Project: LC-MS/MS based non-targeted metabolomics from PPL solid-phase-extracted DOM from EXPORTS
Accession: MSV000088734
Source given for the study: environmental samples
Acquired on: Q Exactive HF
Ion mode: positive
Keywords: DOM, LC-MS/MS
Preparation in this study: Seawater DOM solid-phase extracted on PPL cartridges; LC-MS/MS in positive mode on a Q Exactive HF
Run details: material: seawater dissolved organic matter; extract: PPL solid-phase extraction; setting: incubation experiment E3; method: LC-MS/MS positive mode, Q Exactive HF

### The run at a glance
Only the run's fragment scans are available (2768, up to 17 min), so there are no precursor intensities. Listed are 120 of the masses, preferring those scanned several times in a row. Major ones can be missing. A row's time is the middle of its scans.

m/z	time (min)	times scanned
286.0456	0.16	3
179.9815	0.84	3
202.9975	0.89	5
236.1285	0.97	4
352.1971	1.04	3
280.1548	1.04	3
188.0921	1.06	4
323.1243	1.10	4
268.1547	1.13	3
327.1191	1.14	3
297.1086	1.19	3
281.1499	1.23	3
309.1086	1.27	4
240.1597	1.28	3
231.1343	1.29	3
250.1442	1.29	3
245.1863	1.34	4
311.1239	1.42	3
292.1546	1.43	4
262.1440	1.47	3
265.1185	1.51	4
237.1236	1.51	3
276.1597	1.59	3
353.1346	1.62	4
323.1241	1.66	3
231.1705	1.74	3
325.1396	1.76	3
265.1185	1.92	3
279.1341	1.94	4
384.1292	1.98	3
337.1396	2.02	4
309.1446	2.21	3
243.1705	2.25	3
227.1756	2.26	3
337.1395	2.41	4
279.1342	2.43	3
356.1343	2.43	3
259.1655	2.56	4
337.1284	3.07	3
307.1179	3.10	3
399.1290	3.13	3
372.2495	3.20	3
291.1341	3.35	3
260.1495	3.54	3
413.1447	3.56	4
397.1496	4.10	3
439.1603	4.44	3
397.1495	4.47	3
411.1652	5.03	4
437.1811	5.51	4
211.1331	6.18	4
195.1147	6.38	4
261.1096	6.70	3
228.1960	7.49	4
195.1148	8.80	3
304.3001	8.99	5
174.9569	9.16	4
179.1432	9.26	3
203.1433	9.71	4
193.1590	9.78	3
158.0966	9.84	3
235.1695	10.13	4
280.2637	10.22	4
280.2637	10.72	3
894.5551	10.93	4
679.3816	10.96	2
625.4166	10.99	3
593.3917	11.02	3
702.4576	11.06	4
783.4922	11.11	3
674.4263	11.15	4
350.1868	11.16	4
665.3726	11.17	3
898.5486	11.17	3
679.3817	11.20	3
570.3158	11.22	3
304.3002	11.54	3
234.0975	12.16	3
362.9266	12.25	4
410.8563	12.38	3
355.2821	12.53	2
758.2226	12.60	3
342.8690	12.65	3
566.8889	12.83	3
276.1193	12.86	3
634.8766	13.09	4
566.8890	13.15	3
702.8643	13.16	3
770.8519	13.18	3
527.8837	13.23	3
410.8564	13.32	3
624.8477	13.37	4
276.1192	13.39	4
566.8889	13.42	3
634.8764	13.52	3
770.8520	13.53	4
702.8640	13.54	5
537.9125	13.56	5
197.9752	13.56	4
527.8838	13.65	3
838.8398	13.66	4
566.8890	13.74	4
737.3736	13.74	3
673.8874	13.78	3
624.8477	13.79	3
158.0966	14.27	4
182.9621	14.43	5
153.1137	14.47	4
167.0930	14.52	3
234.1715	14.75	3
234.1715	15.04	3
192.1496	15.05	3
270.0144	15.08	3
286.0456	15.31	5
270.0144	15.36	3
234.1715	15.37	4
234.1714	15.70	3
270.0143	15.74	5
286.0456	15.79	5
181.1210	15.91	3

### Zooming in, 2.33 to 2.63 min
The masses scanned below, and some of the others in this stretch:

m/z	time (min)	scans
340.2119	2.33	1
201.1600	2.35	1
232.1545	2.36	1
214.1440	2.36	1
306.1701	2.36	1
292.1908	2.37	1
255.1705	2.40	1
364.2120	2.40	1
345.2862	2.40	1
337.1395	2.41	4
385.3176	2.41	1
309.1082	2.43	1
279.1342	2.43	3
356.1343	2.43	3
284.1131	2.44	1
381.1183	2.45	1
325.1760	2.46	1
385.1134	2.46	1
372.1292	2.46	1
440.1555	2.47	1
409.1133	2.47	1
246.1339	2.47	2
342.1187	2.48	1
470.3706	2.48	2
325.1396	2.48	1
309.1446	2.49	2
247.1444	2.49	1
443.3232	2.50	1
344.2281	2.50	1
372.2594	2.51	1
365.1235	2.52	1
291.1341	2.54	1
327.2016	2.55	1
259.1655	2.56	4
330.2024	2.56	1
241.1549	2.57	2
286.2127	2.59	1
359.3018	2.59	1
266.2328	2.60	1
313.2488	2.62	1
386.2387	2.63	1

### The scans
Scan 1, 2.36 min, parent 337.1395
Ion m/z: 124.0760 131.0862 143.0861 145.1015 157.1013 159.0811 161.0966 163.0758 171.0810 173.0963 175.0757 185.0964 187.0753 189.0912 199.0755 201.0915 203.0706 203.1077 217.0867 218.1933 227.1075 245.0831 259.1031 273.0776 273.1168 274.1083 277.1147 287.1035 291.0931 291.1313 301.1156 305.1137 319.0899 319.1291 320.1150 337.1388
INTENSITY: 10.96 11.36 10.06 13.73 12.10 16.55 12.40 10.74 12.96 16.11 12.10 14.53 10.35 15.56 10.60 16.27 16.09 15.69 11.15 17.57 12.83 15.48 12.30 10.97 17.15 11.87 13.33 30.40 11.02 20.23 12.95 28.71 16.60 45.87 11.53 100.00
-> Ion formula probably C16H21N2O6+. A better scan would help confirm this. Estimated probability 0.84.
Annotated peaks:
337.1388: precursor
319.1291: C16H19N2O5+ (H2O lost)
305.1137: C15H17N2O5+ (CH4O lost)
287.1035: C15H15N2O4+
274.1083: C15H16NO4+ (CH5NO2 lost)
273.0776: C15H13O5+
227.1075: C15H15O2+
217.0867: C13H13O3+
203.1077: C13H15O2+
203.0706: C12H11O3+
201.0915: C13H13O2+
199.0755: C13H11O2+
189.0912: C12H13O2+
187.0753: C12H11O2+
185.0964: C13H13O+
175.0757: C11H11O2+
173.0963: C12H13O+
171.0810: C12H11O+
163.0758: C10H11O2+
161.0966: C11H13O+
159.0811: C11H11O+
157.1013: C12H13+
145.1015: C11H13+
143.0861: C11H11+
131.0862: C10H11+
124.0760: C7H10NO+

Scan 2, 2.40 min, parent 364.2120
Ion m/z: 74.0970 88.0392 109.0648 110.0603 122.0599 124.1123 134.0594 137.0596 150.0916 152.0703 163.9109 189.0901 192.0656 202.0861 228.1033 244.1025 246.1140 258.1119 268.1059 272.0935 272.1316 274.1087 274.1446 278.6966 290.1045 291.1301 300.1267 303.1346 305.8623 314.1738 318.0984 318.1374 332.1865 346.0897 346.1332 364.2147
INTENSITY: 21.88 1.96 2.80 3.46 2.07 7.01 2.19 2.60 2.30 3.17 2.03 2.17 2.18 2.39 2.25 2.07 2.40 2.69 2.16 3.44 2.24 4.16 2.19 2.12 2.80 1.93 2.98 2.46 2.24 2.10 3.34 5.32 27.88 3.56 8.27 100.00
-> Ion C20H30NO5+, likely [M+H]+ of C20H29NO5; structure open. Estimated probability 0.75.
Annotated peaks:
364.2147: precursor
332.1865: C19H26NO4+ (CH4O lost)
274.1446: C16H20NO3+ (C4H10O2 lost)
246.1140: C14H16NO3+
202.0861: C12H12NO2+
192.0656: C10H10NO3+
152.0703: C8H10NO2+
150.0916: C9H12NO+
137.0596: C8H9O2+
124.1123: C8H14N+
122.0599: C7H8NO+
110.0603: C6H8NO+
109.0648: C7H9O+
88.0392: C3H6NO2+
74.0970: C4H12N+

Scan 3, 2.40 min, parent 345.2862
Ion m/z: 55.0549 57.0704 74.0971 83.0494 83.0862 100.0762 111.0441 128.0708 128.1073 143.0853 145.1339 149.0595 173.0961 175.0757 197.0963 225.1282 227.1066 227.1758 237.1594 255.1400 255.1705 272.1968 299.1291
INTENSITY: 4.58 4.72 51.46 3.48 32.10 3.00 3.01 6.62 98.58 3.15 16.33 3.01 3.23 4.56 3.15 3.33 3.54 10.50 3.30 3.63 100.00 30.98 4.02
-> Fragments with one fitting formula: 145.1339 C7H17N2O+, 128.1073 C7H14NO+, 128.0708 C6H10NO2+, 83.0862 C6H11+, 74.0971 C4H12N+. Formula candidates: C17H37N4O3+, score 0.32.

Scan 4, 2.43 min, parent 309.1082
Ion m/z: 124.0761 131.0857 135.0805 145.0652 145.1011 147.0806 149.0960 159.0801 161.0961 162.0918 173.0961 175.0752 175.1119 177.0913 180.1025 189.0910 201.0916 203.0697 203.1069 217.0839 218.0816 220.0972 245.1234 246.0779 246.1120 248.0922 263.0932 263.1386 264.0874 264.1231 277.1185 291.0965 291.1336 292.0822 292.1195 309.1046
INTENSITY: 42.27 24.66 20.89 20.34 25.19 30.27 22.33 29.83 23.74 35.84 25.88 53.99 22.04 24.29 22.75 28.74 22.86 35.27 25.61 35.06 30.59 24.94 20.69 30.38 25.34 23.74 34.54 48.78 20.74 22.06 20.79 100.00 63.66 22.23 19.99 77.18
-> Ion C14H17N2O6+, likely [M+H]+ of C14H16N2O6; structure open. A better scan would help confirm this. Estimated probability 0.72.
Annotated peaks:
292.0822: C14H14NO6+ (NH3 lost)
264.0874: C13H14NO5+ (CH3NO lost)
248.0922: C13H14NO4+ (CH3NO2 lost)
246.0779: C13H12NO4+ (CH5NO2 lost)
220.0972: C12H14NO3+ (C2H3NO3 lost)
218.0816: C12H12NO3+ (C2H5NO3 lost)
203.1069: C13H15O2+
201.0916: C13H13O2+
189.0910: C12H13O2+
180.1025: C10H14NO2+
177.0913: C11H13O2+
175.1119: C12H15O+
175.0752: C11H11O2+
173.0961: C12H13O+
162.0918: C10H12NO+
161.0961: C11H13O+
159.0801: C11H11O+
149.0960: C10H13O+
147.0806: C10H11O+
145.1011: C11H13+
145.0652: C10H9O+
135.0805: C9H11O+
131.0857: C10H11+
124.0761: C7H10NO+

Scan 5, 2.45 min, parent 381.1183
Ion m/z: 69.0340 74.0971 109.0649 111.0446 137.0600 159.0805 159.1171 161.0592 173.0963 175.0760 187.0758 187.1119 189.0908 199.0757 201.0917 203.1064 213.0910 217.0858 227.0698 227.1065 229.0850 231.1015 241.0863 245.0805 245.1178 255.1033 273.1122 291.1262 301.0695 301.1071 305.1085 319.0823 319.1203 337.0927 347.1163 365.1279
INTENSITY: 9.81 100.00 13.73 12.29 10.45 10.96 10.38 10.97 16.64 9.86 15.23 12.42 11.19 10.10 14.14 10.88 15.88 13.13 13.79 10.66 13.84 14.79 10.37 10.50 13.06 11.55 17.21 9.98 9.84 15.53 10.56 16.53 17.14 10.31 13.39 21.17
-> Ion C18H21O9+, likely [M+H]+ of C18H20O9; structure open. Estimated probability 0.89.
Annotated peaks:
337.0927: C16H17O8+ (C2H4O lost)
319.0823: C16H15O7+ (C2H6O2 lost)
301.1071: C17H17O5+ (CH4O4 lost)
273.1122: C16H17O4+
255.1033: C16H15O3+
245.1178: C15H17O3+
241.0863: C15H13O3+
231.1015: C14H15O3+
227.1065: C15H15O2+
217.0858: C13H13O3+
213.0910: C14H13O2+
203.1064: C13H15O2+
201.0917: C13H13O2+
199.0757: C13H11O2+
189.0908: C12H13O2+
187.1119: C13H15O+
187.0758: C12H11O2+
175.0760: C11H11O2+
173.0963: C12H13O+
159.1171: C12H15+
159.0805: C11H11O+
137.0600: C8H9O2+
111.0446: C6H7O2+
109.0649: C7H9O+
69.0340: C4H5O+

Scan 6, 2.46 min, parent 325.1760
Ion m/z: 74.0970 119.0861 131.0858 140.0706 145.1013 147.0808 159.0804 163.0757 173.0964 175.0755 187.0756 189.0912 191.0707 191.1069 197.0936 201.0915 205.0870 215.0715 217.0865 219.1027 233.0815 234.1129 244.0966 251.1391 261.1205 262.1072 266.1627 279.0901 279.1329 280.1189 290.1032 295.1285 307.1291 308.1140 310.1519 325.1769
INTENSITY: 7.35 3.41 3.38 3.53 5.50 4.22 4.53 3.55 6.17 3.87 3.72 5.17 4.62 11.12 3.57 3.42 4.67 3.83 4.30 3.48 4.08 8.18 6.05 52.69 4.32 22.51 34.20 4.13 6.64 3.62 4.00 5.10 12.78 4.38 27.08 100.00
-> Reads as calcium adduct ion (CaC10H29N4O5+). Estimated probability 0.70.

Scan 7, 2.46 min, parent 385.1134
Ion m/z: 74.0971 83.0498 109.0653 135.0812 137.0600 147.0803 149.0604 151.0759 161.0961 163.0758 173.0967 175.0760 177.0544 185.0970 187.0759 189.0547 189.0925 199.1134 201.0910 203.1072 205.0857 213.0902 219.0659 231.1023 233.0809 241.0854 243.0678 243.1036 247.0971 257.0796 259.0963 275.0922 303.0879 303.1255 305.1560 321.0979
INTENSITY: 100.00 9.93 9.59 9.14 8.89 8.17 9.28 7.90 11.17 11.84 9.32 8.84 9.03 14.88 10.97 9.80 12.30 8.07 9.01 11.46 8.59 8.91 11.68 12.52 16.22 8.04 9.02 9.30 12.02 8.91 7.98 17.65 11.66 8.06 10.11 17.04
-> Ion C17H21O10+, likely [M+H]+ of C17H20O10; structure open. A better scan would help confirm this. Estimated probability 0.77.
Annotated peaks:
321.0979: C16H17O7+ (CH2O2 + H2O lost)
303.0879: C16H15O6+
275.0922: C15H15O5+
247.0971: C14H15O4+
233.0809: C13H13O4+
231.1023: C14H15O3+
219.0659: C12H11O4+
205.0857: C12H13O3+
203.1072: C13H15O2+
201.0910: C13H13O2+
189.0925: C12H13O2+
189.0547: C11H9O3+
187.0759: C12H11O2+
185.0970: C13H13O+
177.0544: C10H9O3+
175.0760: C11H11O2+
173.0967: C12H13O+
163.0758: C10H11O2+
161.0961: C11H13O+
151.0759: C9H11O2+
149.0604: C9H9O2+
147.0803: C10H11O+
137.0600: C8H9O2+
135.0812: C9H11O+
109.0653: C7H9O+
83.0498: C5H7O+

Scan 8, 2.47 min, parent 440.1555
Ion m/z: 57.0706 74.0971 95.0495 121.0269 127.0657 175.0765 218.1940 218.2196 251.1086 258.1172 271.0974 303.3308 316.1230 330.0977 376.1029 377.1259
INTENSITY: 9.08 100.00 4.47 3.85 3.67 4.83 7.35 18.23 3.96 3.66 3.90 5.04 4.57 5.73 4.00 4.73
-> Ion formula probably C20H26NO10+. This ion alone may not settle the call. Estimated probability 0.78.
Annotated peaks:
376.1029: C18H18NO8+
330.0977: C17H16NO6+
175.0765: C11H11O2+
95.0495: C6H7O+
74.0971: C4H12N+
57.0706: C4H9+

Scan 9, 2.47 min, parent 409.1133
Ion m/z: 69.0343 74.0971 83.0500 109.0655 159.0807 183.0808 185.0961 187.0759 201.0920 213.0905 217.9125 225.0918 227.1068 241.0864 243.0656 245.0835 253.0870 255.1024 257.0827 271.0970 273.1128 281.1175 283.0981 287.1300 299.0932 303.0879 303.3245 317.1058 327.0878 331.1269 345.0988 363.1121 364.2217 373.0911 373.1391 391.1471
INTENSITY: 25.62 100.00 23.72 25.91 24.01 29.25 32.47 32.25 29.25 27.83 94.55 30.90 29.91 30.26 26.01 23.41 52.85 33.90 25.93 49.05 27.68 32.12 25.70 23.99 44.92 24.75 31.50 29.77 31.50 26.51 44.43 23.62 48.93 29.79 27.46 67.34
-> Ion formula probably C19H21O10+. Estimated probability 0.57.
Annotated peaks:
345.0988: C18H17O7+ (CH2O2 + H2O lost)
327.0878: C18H15O6+
303.0879: C16H15O6+
299.0932: C17H15O5+
283.0981: C17H15O4+
273.1128: C16H17O4+
271.0970: C16H15O4+
255.1024: C16H15O3+
253.0870: C16H13O3+
243.0656: C14H11O4+
241.0864: C15H13O3+
227.1068: C15H15O2+
225.0918: C15H13O2+
201.0920: C13H13O2+
187.0759: C12H11O2+
185.0961: C13H13O+
183.0808: C13H11O+
159.0807: C11H11O+
109.0655: C7H9O+
83.0500: C5H7O+
69.0343: C4H5O+

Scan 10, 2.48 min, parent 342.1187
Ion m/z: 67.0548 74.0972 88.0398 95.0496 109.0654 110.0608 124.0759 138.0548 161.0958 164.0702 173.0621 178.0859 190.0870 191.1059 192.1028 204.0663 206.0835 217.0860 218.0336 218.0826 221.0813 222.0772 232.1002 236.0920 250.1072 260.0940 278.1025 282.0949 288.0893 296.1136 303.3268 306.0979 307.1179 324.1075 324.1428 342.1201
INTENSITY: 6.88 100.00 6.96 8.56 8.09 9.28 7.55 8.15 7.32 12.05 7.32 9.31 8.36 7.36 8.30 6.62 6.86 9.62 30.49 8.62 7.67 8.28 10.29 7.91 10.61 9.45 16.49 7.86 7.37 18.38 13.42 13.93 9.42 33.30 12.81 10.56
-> Ion C15H20NO8+, likely [M+H]+ of C15H19NO8; structure open. Estimated probability 0.71.
Annotated peaks:
342.1201: precursor
306.0979: C15H16NO6+ (2 H2O lost)
296.1136: C14H18NO6+ (CH2O2 lost)
278.1025: C14H16NO5+ (CH2O2 + H2O lost)
236.0920: C12H14NO4+
222.0772: C11H12NO4+
221.0813: C12H13O4+
218.0826: C12H12NO3+
217.0860: C13H13O3+
204.0663: C11H10NO3+
192.1028: C11H14NO2+
190.0870: C11H12NO2+
178.0859: C10H12NO2+
164.0702: C9H10NO2+
161.0958: C11H13O+
138.0548: C7H8NO2+
124.0759: C7H10NO+
110.0608: C6H8NO+
109.0654: C7H9O+
95.0496: C6H7O+
88.0398: C3H6NO2+
74.0972: C4H12N+
67.0548: C5H7+

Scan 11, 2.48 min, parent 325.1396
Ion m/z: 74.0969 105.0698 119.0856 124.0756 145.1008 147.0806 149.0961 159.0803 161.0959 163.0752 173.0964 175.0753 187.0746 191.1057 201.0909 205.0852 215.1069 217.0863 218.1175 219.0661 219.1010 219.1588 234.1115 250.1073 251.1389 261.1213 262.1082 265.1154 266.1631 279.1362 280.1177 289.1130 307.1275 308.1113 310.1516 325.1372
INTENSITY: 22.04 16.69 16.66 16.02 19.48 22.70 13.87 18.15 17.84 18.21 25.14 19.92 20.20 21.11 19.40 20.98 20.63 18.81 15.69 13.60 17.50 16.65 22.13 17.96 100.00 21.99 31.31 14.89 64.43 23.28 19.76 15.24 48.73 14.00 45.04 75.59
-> Ion formula probably C15H21N2O6+. Estimated probability 0.59.
Annotated peaks:
325.1372: precursor
262.1082: C14H16NO4+ (CH5NO2 lost)
251.1389: C13H19N2O3+ (C2H2O3 lost)
250.1073: C13H16NO4+ (C2H5NO2 lost)
219.0661: C12H11O4+
218.1175: C13H16NO2+
217.0863: C13H13O3+
215.1069: C14H15O2+
201.0909: C13H13O2+
175.0753: C11H11O2+
173.0964: C12H13O+
163.0752: C10H11O2+
161.0959: C11H13O+
159.0803: C11H11O+
149.0961: C10H13O+
147.0806: C10H11O+
145.1008: C11H13+
124.0756: C7H10NO+
119.0856: C9H11+
105.0698: C8H9+
74.0969: C4H12N+

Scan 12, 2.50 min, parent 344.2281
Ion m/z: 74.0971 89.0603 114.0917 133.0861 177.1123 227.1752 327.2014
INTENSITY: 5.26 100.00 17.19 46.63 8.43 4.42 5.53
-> [M+NH4]+ of C14H30O8: heptaethylene glycol, OCCOCCOCCOCCOCCOCCOCCO. Estimated probability 0.94. Class: Organooxygen compounds.
Chance of each structure for C14H30O8 [M+NH4]+:
heptaethylene glycol, OCCOCCOCCOCCOCCOCCOCCO: 94%
none of these: 6%
Annotated peaks:
327.2014: C14H31O8+ (NH3 lost)
177.1123: C8H17O4+
133.0861: C6H13O3+
89.0603: C4H9O2+

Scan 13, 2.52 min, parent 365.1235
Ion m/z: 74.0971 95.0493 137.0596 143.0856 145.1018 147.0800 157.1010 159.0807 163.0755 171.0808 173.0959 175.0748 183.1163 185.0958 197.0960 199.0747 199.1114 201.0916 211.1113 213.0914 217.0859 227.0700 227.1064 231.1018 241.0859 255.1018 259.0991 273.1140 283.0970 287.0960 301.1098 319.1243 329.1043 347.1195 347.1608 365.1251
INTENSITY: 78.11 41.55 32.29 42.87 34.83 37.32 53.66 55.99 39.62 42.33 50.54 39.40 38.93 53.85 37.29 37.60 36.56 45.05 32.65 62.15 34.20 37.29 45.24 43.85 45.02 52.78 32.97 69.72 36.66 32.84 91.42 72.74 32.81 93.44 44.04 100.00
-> Ion C18H21O8+, likely [M+H]+ of C18H20O8; structure open. Estimated probability 0.87.
Chance of each structure for C18H20O8 [M+H]+:
CC(O)C1OC(=O)C=C2C3(C)C4OC4C(O)C4(C)C(=O)OC(C43)C3OC213: 10%
none of these: 90%
Annotated peaks:
365.1251: precursor
283.0970: C17H15O4+
273.1140: C16H17O4+ (C2H4O4 lost)
255.1018: C16H15O3+
241.0859: C15H13O3+
231.1018: C14H15O3+
227.1064: C15H15O2+
217.0859: C13H13O3+
213.0914: C14H13O2+
201.0916: C13H13O2+
197.0960: C14H13O+
185.0958: C13H13O+
173.0959: C12H13O+
171.0808: C12H11O+
163.0755: C10H11O2+
159.0807: C11H11O+
157.1010: C12H13+
147.0800: C10H11O+
145.1018: C11H13+
143.0856: C11H11+
137.0596: C8H9O2+
95.0493: C6H7O+

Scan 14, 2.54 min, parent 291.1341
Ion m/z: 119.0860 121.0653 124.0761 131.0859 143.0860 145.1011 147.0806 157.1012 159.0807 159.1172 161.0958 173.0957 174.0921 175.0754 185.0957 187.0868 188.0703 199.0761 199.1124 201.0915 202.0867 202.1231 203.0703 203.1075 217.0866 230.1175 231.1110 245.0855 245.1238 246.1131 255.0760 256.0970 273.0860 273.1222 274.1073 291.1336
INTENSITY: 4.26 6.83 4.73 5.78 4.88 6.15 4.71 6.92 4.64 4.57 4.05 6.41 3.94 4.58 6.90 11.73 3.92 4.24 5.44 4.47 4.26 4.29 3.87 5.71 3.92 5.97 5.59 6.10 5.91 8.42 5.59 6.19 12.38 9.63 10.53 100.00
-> The ion is C15H19N2O4+. A better scan would help confirm this. Estimated probability 0.92.
Annotated peaks:
291.1336: precursor
274.1073: C15H16NO4+ (NH3 lost)
256.0970: C15H14NO3+ (H2O + NH3 lost)
246.1131: C14H16NO3+ (CH3NO lost)
230.1175: C14H16NO2+ (CH3NO2 lost)
217.0866: C13H13O3+ (C2H6N2O lost)
203.1075: C13H15O2+ (C2H4N2O2 lost)
203.0703: C12H11O3+ (C3H8N2O lost)
202.1231: C13H16NO+ (C2H3NO3 lost)
202.0867: C12H12NO2+ (C3H7NO2 lost)
201.0915: C13H13O2+ (C2H6N2O2 lost)
199.1124: C14H15O+ (CH4N2O3 lost)
199.0761: C13H11O2+ (C2H8N2O2 lost)
188.0703: C11H10NO2+
187.0868: C11H11N2O+
175.0754: C11H11O2+
174.0921: C11H12NO+
173.0957: C12H13O+
161.0958: C11H13O+
159.1172: C12H15+
159.0807: C11H11O+
157.1012: C12H13+
147.0806: C10H11O+
145.1011: C11H13+
143.0860: C11H11+
131.0859: C10H11+
124.0761: C7H10NO+
121.0653: C8H9O+
119.0860: C9H11+

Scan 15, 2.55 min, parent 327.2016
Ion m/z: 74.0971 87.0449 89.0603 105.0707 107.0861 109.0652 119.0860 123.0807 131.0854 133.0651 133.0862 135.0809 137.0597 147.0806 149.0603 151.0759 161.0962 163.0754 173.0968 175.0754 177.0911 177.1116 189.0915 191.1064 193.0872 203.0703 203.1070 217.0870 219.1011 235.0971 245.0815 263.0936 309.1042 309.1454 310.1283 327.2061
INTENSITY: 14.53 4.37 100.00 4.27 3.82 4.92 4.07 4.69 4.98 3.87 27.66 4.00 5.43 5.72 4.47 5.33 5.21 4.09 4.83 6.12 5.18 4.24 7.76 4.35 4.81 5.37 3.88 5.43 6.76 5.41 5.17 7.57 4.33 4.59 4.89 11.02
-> Comes out with scan 12, and the two masses fit one molecule, C14H30O8, as [M+NH4]+ there and [M+H]+ here. Tentatively heptaethylene glycol, OCCOCCOCCOCCOCCOCCOCCO or a related isomer (C14H30O8, [M+H]+). Estimated probability 0.67.
Chance of each structure for C14H30O8 [M+H]+:
heptaethylene glycol, OCCOCCOCCOCCOCCOCCOCCO: 13%
none of these: 87%
Annotated peaks:
327.2061: precursor
177.0911: C11H13O2+
175.0754: C11H11O2+
173.0968: C12H13O+
163.0754: C10H11O2+
161.0962: C11H13O+
151.0759: C9H11O2+
149.0603: C9H9O2+
147.0806: C10H11O+
137.0597: C8H9O2+
135.0809: C9H11O+
133.0862: C6H13O3+
131.0854: C10H11+
123.0807: C8H11O+
119.0860: C9H11+
109.0652: C7H9O+
105.0707: C8H9+
89.0603: C4H9O2+
87.0449: C4H7O2+

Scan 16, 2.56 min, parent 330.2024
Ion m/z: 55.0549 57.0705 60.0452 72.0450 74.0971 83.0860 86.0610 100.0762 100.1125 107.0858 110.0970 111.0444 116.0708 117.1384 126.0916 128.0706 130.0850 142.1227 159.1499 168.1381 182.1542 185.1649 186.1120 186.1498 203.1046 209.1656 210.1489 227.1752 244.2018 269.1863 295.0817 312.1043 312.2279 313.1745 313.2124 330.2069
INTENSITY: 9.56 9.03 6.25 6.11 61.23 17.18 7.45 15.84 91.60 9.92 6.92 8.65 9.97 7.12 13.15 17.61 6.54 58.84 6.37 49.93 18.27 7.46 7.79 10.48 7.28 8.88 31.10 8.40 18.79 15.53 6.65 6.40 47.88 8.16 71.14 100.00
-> Mass differences fit C3H2O3 to 244.2018. Fragments with one fitting formula: 159.1499 C8H19N2O+, 142.1227 C8H16NO+, 128.0706 C6H10NO2+, 126.0916 C7H12NO+, 116.0708 C5H10NO2+, 111.0444 C6H7O2+, 110.0970 C7H12N+, 107.0858 C8H11+, 100.1125 C6H14N+, 100.0762 C5H10NO+, 83.0860 C6H11+, 74.0971 C4H12N+, 72.0450 C3H6NO+, 57.0705 C4H9+.

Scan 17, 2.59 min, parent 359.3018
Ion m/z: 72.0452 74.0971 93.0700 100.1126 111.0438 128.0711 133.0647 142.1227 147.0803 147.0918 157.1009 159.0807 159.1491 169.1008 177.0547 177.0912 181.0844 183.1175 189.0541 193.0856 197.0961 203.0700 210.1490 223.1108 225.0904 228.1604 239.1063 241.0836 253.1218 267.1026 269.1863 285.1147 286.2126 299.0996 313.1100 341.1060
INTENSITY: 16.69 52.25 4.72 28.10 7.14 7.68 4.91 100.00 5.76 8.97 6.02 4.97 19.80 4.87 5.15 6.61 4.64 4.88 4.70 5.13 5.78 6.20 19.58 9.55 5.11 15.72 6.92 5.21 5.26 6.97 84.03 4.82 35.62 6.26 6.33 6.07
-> Fragments with one fitting formula: 147.0918 C9H11N2+, 142.1227 C8H16NO+, 128.0711 C6H10NO2+, 100.1126 C6H14N+, 74.0971 C4H12N+. Formula candidates: C18H39N4O3+, score 0.18.

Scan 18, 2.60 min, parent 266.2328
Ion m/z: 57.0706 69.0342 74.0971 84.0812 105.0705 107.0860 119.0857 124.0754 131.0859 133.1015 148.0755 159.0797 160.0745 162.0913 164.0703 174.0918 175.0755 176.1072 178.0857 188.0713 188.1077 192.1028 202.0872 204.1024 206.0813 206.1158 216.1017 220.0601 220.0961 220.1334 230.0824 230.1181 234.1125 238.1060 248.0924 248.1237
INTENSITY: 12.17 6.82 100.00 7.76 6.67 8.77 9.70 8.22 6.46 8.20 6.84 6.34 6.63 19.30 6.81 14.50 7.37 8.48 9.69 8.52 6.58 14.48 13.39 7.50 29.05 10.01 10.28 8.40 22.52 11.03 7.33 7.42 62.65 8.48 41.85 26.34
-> Ion formula probably C13H32NO4+. This spectrum alone may not be enough to confirm it.

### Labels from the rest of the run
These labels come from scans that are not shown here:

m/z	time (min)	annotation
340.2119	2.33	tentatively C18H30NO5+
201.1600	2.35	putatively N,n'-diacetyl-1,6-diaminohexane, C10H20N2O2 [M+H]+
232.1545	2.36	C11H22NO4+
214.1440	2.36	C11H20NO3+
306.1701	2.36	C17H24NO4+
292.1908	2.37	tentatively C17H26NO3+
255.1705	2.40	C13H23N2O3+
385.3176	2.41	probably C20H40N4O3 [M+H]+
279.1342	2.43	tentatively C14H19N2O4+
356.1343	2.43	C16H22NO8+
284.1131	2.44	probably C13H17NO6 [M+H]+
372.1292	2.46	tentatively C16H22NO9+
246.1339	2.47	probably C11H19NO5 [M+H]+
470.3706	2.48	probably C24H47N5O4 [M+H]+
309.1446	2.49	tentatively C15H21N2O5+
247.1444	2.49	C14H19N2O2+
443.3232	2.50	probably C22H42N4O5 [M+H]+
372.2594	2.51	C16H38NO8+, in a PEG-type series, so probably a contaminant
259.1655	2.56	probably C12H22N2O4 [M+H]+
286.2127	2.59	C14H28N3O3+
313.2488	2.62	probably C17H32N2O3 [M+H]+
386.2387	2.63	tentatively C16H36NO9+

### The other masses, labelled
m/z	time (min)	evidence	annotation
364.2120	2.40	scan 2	probably C20H29NO5 [M+H]+
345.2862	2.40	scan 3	not assigned
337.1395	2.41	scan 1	tentatively C16H21N2O6+
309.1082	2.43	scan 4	probably C14H16N2O6 [M+H]+
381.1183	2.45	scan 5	probably C18H20O9 [M+H]+
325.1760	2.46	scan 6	probably a calcium adduct ion
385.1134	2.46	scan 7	probably C17H20O10 [M+H]+
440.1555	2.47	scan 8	tentatively C20H26NO10+
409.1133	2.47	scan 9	tentatively C19H21O10+
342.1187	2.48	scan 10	probably C15H19NO8 [M+H]+
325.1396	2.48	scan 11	tentatively C15H21N2O6+
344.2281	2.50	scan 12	heptaethylene glycol, C14H30O8 [M+NH4]+, usually a lab contaminant
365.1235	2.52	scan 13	probably C18H20O8 [M+H]+
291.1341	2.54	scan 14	probably C15H19N2O4+
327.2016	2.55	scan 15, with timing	probably [M+H]+ of the molecule that gives 344.2281 (heptaethylene glycol), usually a lab contaminant
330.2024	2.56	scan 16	not assigned
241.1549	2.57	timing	probably [M+H-H2O]+ of the molecule that gives 259.1655 (C12H22N2O4)
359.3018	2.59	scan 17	not assigned
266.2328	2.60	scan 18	tentatively C13H32NO4+

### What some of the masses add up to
- At 2.50 min, 2 masses probably come from one molecule, heptaethylene glycol (C14H30O8), usually a lab contaminant: 344.2281 [M+NH4]+ and 327.2016 [M+H]+.
- At 2.56 min, 2 masses probably come from one molecule, C12H22N2O4: 259.1655 [M+H]+ and 241.1549 [M+H-H2O]+.